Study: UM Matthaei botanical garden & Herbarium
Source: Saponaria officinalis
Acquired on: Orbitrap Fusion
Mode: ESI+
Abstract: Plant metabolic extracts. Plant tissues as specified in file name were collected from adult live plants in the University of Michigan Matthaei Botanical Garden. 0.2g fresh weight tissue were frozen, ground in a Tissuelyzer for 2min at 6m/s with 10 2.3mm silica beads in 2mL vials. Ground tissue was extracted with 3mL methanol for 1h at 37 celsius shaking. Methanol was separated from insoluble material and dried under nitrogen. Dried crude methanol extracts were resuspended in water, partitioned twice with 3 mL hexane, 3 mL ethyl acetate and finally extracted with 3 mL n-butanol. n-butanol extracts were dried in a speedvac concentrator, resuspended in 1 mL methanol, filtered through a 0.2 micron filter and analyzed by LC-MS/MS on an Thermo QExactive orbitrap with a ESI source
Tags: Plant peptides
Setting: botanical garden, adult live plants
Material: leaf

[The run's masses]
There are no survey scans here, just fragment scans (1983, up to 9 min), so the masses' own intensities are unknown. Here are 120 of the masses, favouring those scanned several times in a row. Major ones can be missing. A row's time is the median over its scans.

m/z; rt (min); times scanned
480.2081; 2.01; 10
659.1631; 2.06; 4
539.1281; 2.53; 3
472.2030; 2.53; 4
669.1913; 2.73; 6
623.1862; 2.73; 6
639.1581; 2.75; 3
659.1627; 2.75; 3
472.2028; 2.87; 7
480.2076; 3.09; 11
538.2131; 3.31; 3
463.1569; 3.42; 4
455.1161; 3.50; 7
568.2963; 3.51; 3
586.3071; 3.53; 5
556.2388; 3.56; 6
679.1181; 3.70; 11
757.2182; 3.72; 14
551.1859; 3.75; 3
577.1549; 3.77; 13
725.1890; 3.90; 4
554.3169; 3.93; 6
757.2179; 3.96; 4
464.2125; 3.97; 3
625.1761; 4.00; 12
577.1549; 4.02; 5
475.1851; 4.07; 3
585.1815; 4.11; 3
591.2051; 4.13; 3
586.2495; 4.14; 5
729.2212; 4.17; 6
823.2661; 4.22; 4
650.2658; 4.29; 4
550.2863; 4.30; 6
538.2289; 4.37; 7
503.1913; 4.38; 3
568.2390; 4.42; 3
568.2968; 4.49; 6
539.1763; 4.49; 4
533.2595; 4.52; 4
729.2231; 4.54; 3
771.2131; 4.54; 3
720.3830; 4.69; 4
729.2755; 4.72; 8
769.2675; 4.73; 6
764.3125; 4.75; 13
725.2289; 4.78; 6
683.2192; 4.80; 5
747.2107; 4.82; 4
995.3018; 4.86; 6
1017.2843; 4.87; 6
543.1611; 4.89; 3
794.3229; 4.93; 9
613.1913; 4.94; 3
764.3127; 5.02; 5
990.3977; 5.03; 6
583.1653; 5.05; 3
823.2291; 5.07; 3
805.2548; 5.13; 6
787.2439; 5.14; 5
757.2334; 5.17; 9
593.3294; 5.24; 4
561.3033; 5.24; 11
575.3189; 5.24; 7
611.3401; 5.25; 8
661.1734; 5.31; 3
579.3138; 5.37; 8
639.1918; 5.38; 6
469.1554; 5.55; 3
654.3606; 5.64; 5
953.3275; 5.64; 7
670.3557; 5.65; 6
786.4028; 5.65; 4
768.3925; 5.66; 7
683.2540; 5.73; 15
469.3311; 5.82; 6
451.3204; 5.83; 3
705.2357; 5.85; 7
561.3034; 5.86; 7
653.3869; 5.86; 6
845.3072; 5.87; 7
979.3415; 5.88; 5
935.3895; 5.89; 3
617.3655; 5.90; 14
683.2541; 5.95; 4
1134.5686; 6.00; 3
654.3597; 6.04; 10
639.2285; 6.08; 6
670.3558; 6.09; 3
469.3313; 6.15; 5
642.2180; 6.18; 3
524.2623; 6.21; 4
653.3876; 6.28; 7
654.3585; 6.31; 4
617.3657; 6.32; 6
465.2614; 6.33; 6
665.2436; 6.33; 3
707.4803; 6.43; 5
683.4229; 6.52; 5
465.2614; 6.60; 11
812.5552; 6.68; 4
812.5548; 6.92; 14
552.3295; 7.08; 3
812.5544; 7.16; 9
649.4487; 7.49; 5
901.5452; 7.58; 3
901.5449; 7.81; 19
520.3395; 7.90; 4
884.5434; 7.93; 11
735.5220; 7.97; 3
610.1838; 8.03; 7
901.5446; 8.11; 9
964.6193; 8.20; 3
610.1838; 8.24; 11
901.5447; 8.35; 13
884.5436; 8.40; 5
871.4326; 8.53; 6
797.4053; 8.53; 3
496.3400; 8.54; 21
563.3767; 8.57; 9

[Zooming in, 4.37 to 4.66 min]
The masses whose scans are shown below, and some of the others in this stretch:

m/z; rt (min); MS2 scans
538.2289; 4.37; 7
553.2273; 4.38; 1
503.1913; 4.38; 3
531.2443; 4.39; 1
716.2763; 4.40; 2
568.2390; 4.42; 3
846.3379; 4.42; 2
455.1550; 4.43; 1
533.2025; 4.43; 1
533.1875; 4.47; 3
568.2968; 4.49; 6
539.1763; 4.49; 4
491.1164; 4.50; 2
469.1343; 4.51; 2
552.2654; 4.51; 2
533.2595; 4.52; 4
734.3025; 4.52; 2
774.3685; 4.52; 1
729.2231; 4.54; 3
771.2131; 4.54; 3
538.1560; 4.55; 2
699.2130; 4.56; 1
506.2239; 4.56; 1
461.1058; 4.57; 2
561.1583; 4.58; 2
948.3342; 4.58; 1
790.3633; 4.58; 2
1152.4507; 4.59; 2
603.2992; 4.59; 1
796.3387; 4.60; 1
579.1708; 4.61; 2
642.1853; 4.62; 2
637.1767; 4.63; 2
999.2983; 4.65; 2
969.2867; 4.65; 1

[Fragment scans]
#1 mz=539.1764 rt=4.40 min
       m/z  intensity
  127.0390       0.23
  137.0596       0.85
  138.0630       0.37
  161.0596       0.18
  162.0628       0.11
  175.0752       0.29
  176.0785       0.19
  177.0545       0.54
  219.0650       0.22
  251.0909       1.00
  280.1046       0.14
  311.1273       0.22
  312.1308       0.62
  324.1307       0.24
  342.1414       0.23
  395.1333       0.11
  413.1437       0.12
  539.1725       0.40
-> C25H31O13+; most likely C25H30O13 as [M+H]+. No structure assigned. This scan alone may not settle the call.
Annotated peaks: 137.0596: C8H9O2+; 161.0596: C10H9O2+; 175.0752: C11H11O2+; 177.0545: C10H9O3+; 219.0650: C12H11O4+; 251.0909: C13H15O5+; 311.1273: C19H19O4+; 395.1333: C19H23O9+ (loss of C6H8O4); 413.1437: C19H25O10+ (loss of C6H6O3); 539.1725: C25H31O13+ (precursor)

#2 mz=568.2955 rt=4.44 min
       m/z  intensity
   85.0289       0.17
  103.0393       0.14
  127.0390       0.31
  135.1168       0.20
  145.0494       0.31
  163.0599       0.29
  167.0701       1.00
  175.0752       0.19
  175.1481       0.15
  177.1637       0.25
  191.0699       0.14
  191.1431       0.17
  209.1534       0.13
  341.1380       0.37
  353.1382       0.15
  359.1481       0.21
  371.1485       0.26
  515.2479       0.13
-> C25H46NO13+; most likely C25H42O13 as [M+NH4]+. No structure assigned.
Annotated peaks: 85.0289: C4H5O2+; 103.0393: C4H7O3+; 135.1168: C10H15+; 145.0494: C6H9O4+; 163.0599: C6H11O5+; 167.0701: C9H11O3+; 175.0752: C11H11O2+; 175.1481: C13H19+; 177.1637: C13H21+; 191.0699: C11H11O3+; 191.1431: C13H19O+; 209.1534: C13H21O2+; 515.2479: C25H39O11+ (loss of 2 H2O + NH3)

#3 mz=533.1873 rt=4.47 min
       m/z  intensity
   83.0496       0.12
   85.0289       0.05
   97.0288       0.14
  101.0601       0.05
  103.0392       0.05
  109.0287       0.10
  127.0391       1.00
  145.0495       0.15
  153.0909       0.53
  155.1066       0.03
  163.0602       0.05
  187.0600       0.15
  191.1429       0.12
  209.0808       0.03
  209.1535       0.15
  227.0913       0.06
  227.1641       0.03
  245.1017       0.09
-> Best ion formula, uncertain: C23H33O14+. Another ion of the same compound would help confirm this.
Annotated peaks: 83.0496: C5H7O+; 85.0289: C4H5O2+; 97.0288: C5H5O2+; 101.0601: C5H9O2+; 103.0392: C4H7O3+; 109.0287: C6H5O2+; 145.0495: C6H9O4+; 153.0909: C9H13O2+; 163.0602: C6H11O5+; 187.0600: C8H11O5+; 191.1429: C13H19O+; 209.1535: C13H21O2+; 227.0913: C11H15O5+; 245.1017: C11H17O6+

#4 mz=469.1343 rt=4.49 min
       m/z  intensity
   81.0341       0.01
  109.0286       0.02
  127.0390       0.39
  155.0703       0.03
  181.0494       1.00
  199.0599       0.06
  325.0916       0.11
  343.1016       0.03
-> Ion formula C21H25O12+; adduct and structure open.
Annotated peaks: 181.0494: C9H9O4+; 199.0599: C9H11O5+; 325.0916: C15H17O8+ (loss of C6H8O4)

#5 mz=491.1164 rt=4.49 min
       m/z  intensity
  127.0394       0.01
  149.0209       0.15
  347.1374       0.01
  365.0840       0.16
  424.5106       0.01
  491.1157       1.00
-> Ion formula C21H24NaO12+; adduct and structure open.
Annotated peaks: 149.0209: C6H6NaO3+; 365.0840: C15H18NaO9+ (loss of C6H6O3); 491.1157: C21H24NaO12+ (precursor)
Candidates for C21H24O12 [M+Na]+, with the chance of each: COc1cc(C(=O)OCC2OC(Oc3ccc(O)cc3O)C(O)C(O)C2O)cc(OC)c1O (0.37); none of these (0.63)

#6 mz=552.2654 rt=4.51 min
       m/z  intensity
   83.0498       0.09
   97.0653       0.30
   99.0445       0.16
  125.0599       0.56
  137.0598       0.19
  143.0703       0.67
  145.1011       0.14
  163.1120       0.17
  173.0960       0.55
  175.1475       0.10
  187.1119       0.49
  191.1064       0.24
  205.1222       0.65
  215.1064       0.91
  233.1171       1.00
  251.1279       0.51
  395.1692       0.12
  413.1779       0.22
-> C24H42NO13+; most likely C24H38O13 as [M+NH4]+. No structure assigned.
Annotated peaks: 83.0498: C5H7O+; 97.0653: C6H9O+; 99.0445: C5H7O2+; 125.0599: C7H9O2+; 137.0598: C8H9O2+; 143.0703: C7H11O3+; 145.1011: C11H13+; 163.1120: C11H15O+; 173.0960: C12H13O+; 175.1475: C13H19+; 187.1119: C13H15O+; 191.1064: C12H15O2+; 205.1222: C13H17O2+; 215.1064: C14H15O2+; 233.1171: C14H17O3+; 251.1279: C14H19O4+

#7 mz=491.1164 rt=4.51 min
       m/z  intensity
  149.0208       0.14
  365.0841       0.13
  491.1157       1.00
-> Ion formula C21H24NaO12+; adduct and structure open.
Annotated peaks: 149.0208: C6H6NaO3+; 365.0841: C15H18NaO9+ (loss of C6H6O3); 491.1157: C21H24NaO12+ (precursor)

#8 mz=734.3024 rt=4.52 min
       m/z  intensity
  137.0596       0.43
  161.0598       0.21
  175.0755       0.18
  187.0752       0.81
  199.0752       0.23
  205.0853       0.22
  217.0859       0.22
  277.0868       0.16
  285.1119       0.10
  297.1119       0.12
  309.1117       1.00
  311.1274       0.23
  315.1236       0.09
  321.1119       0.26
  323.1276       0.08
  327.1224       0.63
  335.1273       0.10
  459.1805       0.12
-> C36H48NO15+; most likely C36H44O15 as [M+NH4]+. No structure assigned.
Annotated peaks: 137.0596: C8H9O2+; 161.0598: C10H9O2+; 175.0755: C11H11O2+; 187.0752: C12H11O2+; 199.0752: C13H11O2+; 205.0853: C12H13O3+; 217.0859: C13H13O3+; 277.0868: C18H13O3+; 285.1119: C17H17O4+; 297.1119: C18H17O4+; 309.1117: C19H17O4+; 311.1274: C19H19O4+; 315.1236: C18H19O5+; 321.1119: C20H17O4+; 323.1276: C20H19O4+; 327.1224: C19H19O5+; 335.1273: C21H19O4+

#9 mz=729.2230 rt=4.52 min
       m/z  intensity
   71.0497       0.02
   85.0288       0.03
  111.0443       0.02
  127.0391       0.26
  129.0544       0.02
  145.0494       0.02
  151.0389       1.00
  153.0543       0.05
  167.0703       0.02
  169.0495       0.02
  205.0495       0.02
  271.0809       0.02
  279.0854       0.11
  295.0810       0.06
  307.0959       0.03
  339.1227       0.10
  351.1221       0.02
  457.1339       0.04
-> C32H41O19+; most likely C32H40O19 as [M+H]+. No structure assigned.
Annotated peaks: 151.0389: C8H7O3+; 153.0543: C8H9O3+; 295.0810: C14H15O7+; 339.1227: C20H19O5+; 457.1339: C20H25O12+

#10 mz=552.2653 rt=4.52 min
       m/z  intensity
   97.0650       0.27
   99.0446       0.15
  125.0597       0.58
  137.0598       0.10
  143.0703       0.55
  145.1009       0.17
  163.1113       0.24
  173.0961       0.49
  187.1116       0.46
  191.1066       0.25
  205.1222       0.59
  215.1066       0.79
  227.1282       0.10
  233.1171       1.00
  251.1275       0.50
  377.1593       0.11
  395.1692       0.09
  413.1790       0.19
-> C24H42NO13+; most likely C24H38O13 as [M+NH4]+. No structure assigned.
Annotated peaks: 97.0650: C6H9O+; 99.0446: C5H7O2+; 125.0597: C7H9O2+; 137.0598: C8H9O2+; 143.0703: C7H11O3+; 145.1009: C11H13+; 163.1113: C11H15O+; 173.0961: C12H13O+; 187.1116: C13H15O+; 191.1066: C12H15O2+; 205.1222: C13H17O2+; 215.1066: C14H15O2+; 227.1282: C12H19O4+; 233.1171: C14H17O3+; 251.1275: C14H19O4+

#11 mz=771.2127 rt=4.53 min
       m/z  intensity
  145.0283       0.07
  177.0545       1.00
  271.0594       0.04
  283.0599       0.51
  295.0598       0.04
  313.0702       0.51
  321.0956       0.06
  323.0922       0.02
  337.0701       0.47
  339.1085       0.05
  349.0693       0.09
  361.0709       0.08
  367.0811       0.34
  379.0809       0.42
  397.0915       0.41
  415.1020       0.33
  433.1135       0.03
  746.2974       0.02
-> Ion formula C37H39O18+; adduct and structure open. This scan alone may not settle the call.
Annotated peaks: 145.0283: C9H5O2+; 177.0545: C10H9O3+; 283.0599: C16H11O5+; 295.0598: C17H11O5+; 313.0702: C17H13O6+; 337.0701: C19H13O6+; 339.1085: C16H19O8+; 361.0709: C21H13O6+; 367.0811: C20H15O7+; 379.0809: C21H15O7+; 397.0915: C21H17O8+; 415.1020: C21H19O9+

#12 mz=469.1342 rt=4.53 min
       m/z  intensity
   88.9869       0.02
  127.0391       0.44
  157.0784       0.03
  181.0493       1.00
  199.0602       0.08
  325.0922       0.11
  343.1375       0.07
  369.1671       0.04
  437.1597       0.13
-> [M+H]+ of C21H24O12; a weak lead is COc1cc(C(=O)OCC2OC(Oc3cc(O)cc(O)c3)C(O)C(O)C2O)cc(OC)c1O or something close to it.
Annotated peaks: 181.0493: C9H9O4+; 199.0602: C9H11O5+; 325.0922: C15H17O8+ (loss of C6H8O4)
Candidates for C21H24O12 [M+H]+, with the chance of each: COc1cc(C(=O)OCC2OC(Oc3cc(O)cc(O)c3)C(O)C(O)C2O)cc(OC)c1O (0.20); COc1cc(C(=O)OCC2OC(Oc3c(C)occc3=O)C(O)C(O)C2O)cc(OC)c1O (in silico) (0.04); none of these (0.76)

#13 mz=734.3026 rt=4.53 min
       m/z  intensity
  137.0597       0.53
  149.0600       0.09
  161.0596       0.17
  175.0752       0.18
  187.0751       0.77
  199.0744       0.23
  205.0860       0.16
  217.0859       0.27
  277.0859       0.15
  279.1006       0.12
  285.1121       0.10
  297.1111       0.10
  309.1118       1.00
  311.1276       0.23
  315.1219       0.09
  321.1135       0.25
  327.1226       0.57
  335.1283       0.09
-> C36H48NO15+; most likely C36H44O15 as [M+NH4]+. No structure assigned.
Annotated peaks: 137.0597: C8H9O2+; 149.0600: C9H9O2+; 161.0596: C10H9O2+; 175.0752: C11H11O2+; 187.0751: C12H11O2+; 199.0744: C13H11O2+; 205.0860: C12H13O3+; 217.0859: C13H13O3+; 277.0859: C18H13O3+; 285.1121: C17H17O4+; 309.1118: C19H17O4+; 311.1276: C19H19O4+; 315.1219: C18H19O5+; 327.1226: C19H19O5+; 335.1283: C21H19O4+

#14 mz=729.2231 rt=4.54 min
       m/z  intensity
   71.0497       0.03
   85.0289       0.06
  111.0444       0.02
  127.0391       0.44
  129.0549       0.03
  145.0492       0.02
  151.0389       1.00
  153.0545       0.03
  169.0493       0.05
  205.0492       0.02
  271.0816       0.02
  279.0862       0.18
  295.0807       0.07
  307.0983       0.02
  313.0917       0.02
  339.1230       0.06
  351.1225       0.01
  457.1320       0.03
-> C32H41O19+; most likely C32H40O19 as [M+H]+. No structure assigned. Likely class: Tannins.
Annotated peaks: 85.0289: C4H5O2+; 151.0389: C8H7O3+; 169.0493: C8H9O4+; 279.0862: C14H15O6+; 295.0807: C14H15O7+; 339.1230: C20H19O5+

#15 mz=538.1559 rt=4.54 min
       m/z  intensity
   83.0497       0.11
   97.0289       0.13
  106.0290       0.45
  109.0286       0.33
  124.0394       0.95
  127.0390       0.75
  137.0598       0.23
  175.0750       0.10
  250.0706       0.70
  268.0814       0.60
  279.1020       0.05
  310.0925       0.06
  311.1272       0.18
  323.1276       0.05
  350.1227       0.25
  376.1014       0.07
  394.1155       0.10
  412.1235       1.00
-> Ion formula C24H28NO13+; adduct and structure open.
Annotated peaks: 83.0497: C5H7O+; 97.0289: C5H5O2+; 106.0290: C6H4NO+; 109.0286: C6H5O2+; 124.0394: C6H6NO2+; 137.0598: C8H9O2+; 175.0750: C11H11O2+; 250.0706: C12H12NO5+; 268.0814: C12H14NO6+; 279.1020: C18H15O3+; 310.0925: C14H16NO7+; 311.1272: C19H19O4+; 323.1276: C20H19O4+; 350.1227: C17H20NO7+ (loss of C7H8O6); 412.1235: C18H22NO10+ (loss of C6H6O3)

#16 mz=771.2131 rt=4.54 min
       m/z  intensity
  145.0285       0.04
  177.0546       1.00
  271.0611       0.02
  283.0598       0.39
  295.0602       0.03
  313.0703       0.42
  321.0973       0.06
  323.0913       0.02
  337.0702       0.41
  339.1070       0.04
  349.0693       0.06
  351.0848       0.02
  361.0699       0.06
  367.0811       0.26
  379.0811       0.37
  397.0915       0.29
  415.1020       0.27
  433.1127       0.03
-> Ion formula C37H39O18+; adduct and structure open.
Annotated peaks: 145.0285: C9H5O2+; 177.0546: C10H9O3+; 283.0598: C16H11O5+; 313.0703: C17H13O6+; 321.0973: C16H17O7+; 337.0702: C19H13O6+; 339.1070: C16H19O8+; 361.0699: C21H13O6+; 367.0811: C20H15O7+; 379.0811: C21H15O7+; 397.0915: C21H17O8+; 415.1020: C21H19O9+

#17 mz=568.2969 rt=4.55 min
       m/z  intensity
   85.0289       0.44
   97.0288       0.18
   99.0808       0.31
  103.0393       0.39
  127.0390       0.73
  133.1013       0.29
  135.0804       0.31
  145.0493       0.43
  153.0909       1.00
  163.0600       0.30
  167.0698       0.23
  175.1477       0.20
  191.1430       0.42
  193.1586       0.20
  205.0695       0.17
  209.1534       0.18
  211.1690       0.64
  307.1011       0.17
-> C25H46NO13+; most likely C25H42O13 as [M+NH4]+. No structure assigned.
Annotated peaks: 85.0289: C4H5O2+; 97.0288: C5H5O2+; 99.0808: C6H11O+; 103.0393: C4H7O3+; 133.1013: C10H13+; 135.0804: C9H11O+; 145.0493: C6H9O4+; 153.0909: C9H13O2+; 163.0600: C6H11O5+; 167.0698: C9H11O3+; 175.1477: C13H19+; 191.1430: C13H19O+; 193.1586: C13H21O+; 209.1534: C13H21O2+; 211.1690: C13H23O2+

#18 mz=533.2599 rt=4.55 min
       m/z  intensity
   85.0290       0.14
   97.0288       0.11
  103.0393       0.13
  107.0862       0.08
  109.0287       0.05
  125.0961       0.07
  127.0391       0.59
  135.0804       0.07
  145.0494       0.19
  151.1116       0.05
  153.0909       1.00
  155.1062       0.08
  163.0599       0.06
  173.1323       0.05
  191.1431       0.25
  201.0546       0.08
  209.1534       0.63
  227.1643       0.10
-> C25H41O12+; most likely C25H40O12 as [M+H]+. No structure assigned.
Annotated peaks: 85.0290: C4H5O2+; 97.0288: C5H5O2+; 103.0393: C4H7O3+; 107.0862: C8H11+; 109.0287: C6H5O2+; 125.0961: C8H13O+; 135.0804: C9H11O+; 145.0494: C6H9O4+; 151.1116: C10H15O+; 153.0909: C9H13O2+; 155.1062: C9H15O2+; 163.0599: C6H11O5+; 173.1323: C13H17+; 191.1431: C13H19O+; 201.0546: C12H9O3+; 209.1534: C13H21O2+; 227.1643: C13H23O3+

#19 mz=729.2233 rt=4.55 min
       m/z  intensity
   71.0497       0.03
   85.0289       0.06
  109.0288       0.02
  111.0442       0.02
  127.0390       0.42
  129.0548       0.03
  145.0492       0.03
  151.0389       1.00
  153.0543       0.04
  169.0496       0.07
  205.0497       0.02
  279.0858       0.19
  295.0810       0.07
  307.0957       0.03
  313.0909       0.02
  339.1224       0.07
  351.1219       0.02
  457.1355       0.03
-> C32H41O19+; most likely C32H40O19 as [M+H]+. No structure assigned.
Annotated peaks: 85.0289: C4H5O2+; 151.0389: C8H7O3+; 169.0496: C8H9O4+; 279.0858: C14H15O6+; 295.0810: C14H15O7+; 339.1224: C20H19O5+

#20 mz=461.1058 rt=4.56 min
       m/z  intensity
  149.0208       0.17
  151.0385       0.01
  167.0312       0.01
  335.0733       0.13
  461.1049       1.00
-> Best ion formula, uncertain: C20H22NaO11+.
Annotated peaks: 149.0208: C6H6NaO3+; 335.0733: C14H16NaO8+ (loss of C6H6O3); 461.1049: C20H22NaO11+ (precursor)

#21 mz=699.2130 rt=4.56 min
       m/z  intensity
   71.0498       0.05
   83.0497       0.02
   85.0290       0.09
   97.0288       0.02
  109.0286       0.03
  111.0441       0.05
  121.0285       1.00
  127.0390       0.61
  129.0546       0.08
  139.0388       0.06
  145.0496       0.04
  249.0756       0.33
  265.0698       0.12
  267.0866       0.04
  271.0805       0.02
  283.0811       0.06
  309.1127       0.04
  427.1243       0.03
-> Best ion formula, uncertain: C31H39O18+.
Annotated peaks: 71.0498: C4H7O+; 85.0290: C4H5O2+; 111.0441: C6H7O2+; 121.0285: C7H5O2+; 129.0546: C6H9O3+; 139.0388: C7H7O3+; 249.0756: C13H13O5+; 265.0698: C13H13O6+; 267.0866: C13H15O6+; 283.0811: C13H15O7+

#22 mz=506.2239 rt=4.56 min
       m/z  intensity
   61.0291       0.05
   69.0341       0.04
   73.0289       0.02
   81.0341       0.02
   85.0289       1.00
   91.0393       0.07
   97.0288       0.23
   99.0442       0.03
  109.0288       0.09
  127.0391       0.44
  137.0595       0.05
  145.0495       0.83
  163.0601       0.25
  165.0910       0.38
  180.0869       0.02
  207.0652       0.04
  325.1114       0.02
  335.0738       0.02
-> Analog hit: a known compound | C=CCc1ccc(OC2OC(COC3OC(CO)C(O)C(O)C3O)C(O)C(O)C2O)c(O)c1 | [M+NH4]+ | delta +14.0157 | +CH2. Likely C22H32O12, observed as [M+NH4]+. Probably one more CH2 (methylated form or homolog); the site is not known. Treat the relationship as a lead only.
Annotated peaks: 61.0291: C2H5O2+; 69.0341: C4H5O+; 73.0289: C3H5O2+; 81.0341: C5H5O+; 85.0289: C4H5O2+; 91.0393: C3H7O3+; 97.0288: C5H5O2+; 99.0442: C5H7O2+; 109.0288: C6H5O2+; 137.0595: C8H9O2+; 145.0495: C6H9O4+; 163.0601: C6H11O5+; 165.0910: C10H13O2+; 180.0869: C6H14NO5+; 207.0652: C11H11O4+

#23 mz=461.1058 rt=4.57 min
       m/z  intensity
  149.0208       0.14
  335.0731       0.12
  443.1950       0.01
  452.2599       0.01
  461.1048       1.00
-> Best ion formula, uncertain: C20H22NaO11+.
Annotated peaks: 149.0208: C6H6NaO3+; 335.0731: C14H16NaO8+ (loss of C6H6O3); 461.1048: C20H22NaO11+ (precursor)

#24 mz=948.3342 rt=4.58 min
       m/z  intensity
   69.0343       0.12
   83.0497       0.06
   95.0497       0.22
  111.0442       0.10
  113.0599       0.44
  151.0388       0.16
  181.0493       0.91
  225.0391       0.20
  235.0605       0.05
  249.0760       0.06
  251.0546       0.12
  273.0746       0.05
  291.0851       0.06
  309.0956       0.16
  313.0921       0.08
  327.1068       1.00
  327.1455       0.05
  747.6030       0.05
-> Fragments with one fitting formula: 113.0599 C6H9O2+, 111.0442 C6H7O2+, 95.0497 C6H7O+, 83.0497 C5H7O+.

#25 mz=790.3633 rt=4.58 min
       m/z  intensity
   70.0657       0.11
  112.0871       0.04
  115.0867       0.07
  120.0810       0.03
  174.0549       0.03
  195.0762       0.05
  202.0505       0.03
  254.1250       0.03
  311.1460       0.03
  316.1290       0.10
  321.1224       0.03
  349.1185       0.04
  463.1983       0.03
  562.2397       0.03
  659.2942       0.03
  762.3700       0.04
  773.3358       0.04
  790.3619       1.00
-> C37H48N11O9+; most likely C37H47N11O9 as [M+H]+. No structure assigned.
Annotated peaks: 70.0657: C4H8N+; 112.0871: C5H10N3+; 115.0867: C5H11N2O+; 120.0810: C8H10N+; 174.0549: C10H8NO2+; 195.0762: C9H11N2O3+; 202.0505: C11H8NO3+; 254.1250: C10H16N5O3+; 316.1290: C16H18N3O4+; 659.2942: C33H39N8O7+ (loss of C4H9N3O2); 762.3700: C36H48N11O8+ (loss of CO); 773.3358: C37H45N10O9+ (loss of NH3); 790.3619: C37H48N11O9+ (precursor)

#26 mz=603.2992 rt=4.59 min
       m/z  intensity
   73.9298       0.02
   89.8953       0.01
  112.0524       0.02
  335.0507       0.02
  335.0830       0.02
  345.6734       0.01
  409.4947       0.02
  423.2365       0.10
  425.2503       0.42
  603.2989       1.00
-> C27H48NaO13+; most likely C27H48O13 as [M+Na]+. No structure assigned. This scan alone may not settle the call.
Annotated peaks: 335.0830: C9H19O13+; 423.2365: C21H36NaO7+ (loss of C6H12O6); 425.2503: C21H38NaO7+ (loss of C6H10O6); 603.2989: C27H48NaO13+ (precursor)
Candidates for C27H48O13 [M+Na]+, with the chance of each: C=CC(C)(CCC=C(C)CCC(OC1OC(CO)C(O)C(O)C1O)C(C)(C)O)OC1OC(CO)C(O)C(O)C1O (in silico) (0.11); C=CC(C)(CCC=C(C)CCC(O)C(C)(C)OC1OC(CO)C(O)C(O)C1O)OC1OC(CO)C(O)C(O)C1O (in silico) (0.04); none of these (0.85)

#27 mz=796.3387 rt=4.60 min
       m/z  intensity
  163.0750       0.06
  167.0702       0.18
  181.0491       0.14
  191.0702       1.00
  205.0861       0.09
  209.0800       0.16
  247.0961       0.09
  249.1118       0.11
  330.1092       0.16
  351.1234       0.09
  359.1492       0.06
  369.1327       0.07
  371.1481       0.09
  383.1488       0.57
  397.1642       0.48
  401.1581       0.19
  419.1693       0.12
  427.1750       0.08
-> C38H54NO17+; most likely C38H50O17 as [M+NH4]+. No structure assigned.
Annotated peaks: 163.0750: C10H11O2+; 167.0702: C9H11O3+; 181.0491: C9H9O4+; 191.0702: C11H11O3+; 205.0861: C12H13O3+; 209.0800: C11H13O4+; 247.0961: C14H15O4+; 249.1118: C14H17O4+; 330.1092: C18H18O6+•; 351.1234: C21H19O5+; 359.1492: C20H23O6+; 369.1327: C21H21O6+; 371.1481: C21H23O6+; 383.1488: C22H23O6+; 397.1642: C23H25O6+; 419.1693: C22H27O8+; 427.1750: C24H27O7+

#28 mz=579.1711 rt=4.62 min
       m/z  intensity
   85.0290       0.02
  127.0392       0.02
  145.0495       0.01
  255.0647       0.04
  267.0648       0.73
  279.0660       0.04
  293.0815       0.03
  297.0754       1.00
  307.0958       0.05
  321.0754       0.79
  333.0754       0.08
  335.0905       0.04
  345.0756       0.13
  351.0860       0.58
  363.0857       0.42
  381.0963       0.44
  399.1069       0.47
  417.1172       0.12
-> C27H31O14+; most likely C27H30O14 as [M+H]+. No structure assigned.
Annotated peaks: 267.0648: C16H11O4+; 279.0660: C17H11O4+; 297.0754: C17H13O5+; 307.0958: C19H15O4+; 321.0754: C19H13O5+; 351.0860: C20H15O6+; 381.0963: C21H17O7+ (loss of C6H14O7); 399.1069: C21H19O8+ (loss of C6H12O6); 417.1172: C21H21O9+ (loss of C6H10O5)

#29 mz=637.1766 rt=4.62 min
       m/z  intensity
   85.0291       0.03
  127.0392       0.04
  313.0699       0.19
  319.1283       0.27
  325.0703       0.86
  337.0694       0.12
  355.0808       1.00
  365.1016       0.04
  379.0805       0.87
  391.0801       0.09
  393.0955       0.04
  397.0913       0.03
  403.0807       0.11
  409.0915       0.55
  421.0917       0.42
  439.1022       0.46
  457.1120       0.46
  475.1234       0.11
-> C29H33O16+; most likely C29H32O16 as [M+H]+. No structure assigned.
Annotated peaks: 313.0699: C17H13O6+; 325.0703: C18H13O6+; 355.0808: C19H15O7+; 365.1016: C21H17O6+; 379.0805: C21H15O7+; 409.0915: C22H17O8+; 439.1022: C23H19O9+ (loss of C6H14O7); 457.1120: C23H21O10+ (loss of C6H12O6); 475.1234: C23H23O11+ (loss of C6H10O5)

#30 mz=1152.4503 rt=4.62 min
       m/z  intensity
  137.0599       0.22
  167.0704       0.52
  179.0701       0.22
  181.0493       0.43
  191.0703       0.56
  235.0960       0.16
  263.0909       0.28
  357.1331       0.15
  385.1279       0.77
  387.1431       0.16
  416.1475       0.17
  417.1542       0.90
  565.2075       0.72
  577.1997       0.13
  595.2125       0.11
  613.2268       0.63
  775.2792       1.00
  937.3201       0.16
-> Fragments with one fitting formula: 167.0704 C9H11O3+, 137.0599 C8H9O2+.

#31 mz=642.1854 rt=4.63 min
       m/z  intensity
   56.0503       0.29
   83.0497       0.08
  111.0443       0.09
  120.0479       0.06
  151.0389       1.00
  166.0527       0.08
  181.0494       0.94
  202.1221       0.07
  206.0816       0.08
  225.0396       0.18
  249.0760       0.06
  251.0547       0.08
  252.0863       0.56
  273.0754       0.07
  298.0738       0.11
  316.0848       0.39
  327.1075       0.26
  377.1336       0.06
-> Fragments with one fitting formula: 111.0443 C6H7O2+, 83.0497 C5H7O+.

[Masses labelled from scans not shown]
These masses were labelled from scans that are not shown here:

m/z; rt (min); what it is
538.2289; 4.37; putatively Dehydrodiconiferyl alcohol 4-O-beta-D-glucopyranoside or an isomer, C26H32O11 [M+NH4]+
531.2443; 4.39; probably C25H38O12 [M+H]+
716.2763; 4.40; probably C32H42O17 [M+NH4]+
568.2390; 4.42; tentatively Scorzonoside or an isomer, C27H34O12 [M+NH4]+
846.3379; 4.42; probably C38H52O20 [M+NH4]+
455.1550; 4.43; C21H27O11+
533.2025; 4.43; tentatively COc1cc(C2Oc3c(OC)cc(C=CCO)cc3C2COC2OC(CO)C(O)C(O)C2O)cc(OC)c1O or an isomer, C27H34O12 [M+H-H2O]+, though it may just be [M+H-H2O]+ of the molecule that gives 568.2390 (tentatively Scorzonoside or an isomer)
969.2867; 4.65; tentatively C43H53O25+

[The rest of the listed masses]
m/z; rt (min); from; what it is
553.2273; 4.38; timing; probably [M+Na]+ of the molecule that gives 531.2443 (C25H38O12)
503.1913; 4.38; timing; probably [M+H-H2O]+ of the molecule that gives 538.2289 (C26H32O11)
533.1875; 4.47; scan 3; tentatively C23H33O14+
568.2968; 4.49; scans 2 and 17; probably C25H42O13 [M+NH4]+
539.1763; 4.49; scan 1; probably C25H30O13 [M+H]+
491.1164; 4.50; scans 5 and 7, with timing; probably [M+Na]+ of the molecule that gives 469.1343 (C21H24O12)
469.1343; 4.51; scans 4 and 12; tentatively COc1cc(C(=O)OCC2OC(Oc3cc(O)cc(O)c3)C(O)C(O)C2O)cc(OC)c1O or an isomer, C21H24O12 [M+H]+
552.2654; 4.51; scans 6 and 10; probably C24H38O13 [M+NH4]+
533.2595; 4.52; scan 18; probably C25H40O12 [M+H]+
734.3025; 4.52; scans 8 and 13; probably C36H44O15 [M+NH4]+
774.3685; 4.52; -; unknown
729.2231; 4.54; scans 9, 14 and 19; probably C32H40O19 [M+H]+
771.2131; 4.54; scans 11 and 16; probably C37H39O18+
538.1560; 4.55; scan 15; C24H28NO13+
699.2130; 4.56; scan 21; tentatively C31H39O18+
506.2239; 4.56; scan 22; probably C22H32O12 [M+NH4]+
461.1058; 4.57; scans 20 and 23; tentatively C20H22NaO11+
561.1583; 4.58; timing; probably [M+Na]+ of the molecule that gives 539.1763 (C25H30O13)
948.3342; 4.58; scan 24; unknown
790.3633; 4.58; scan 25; probably C37H47N11O9 [M+H]+
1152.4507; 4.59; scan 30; unknown
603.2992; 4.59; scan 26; probably C27H48O13 [M+Na]+
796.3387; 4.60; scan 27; probably C38H50O17 [M+NH4]+
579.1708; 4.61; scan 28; probably C27H30O14 [M+H]+
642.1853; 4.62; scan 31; unknown
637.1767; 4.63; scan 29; probably C29H32O16 [M+H]+
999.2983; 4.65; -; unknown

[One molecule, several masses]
- At 4.37 min, 2 masses probably come from one molecule, putatively Dehydrodiconiferyl alcohol 4-O-beta-D-glucopyranoside or an isomer (C26H32O11): 538.2289 [M+NH4]+ and 503.1913 [M+H-H2O]+.
- At 4.39 min, 2 masses probably come from one molecule, C25H38O12: 531.2443 [M+H]+ and 553.2273 [M+Na]+.
- At 4.49 min, 2 masses probably come from one molecule, C25H30O13: 539.1763 [M+H]+ and 561.1583 [M+Na]+.
- At 4.51 min, 2 masses probably come from one molecule, tentatively COc1cc(C(=O)OCC2OC(Oc3cc(O)cc(O)c3)C(O)C(O)C2O)cc(OC)c1O or an isomer (C21H24O12): 469.1343 [M+H]+ and 491.1164 [M+Na]+.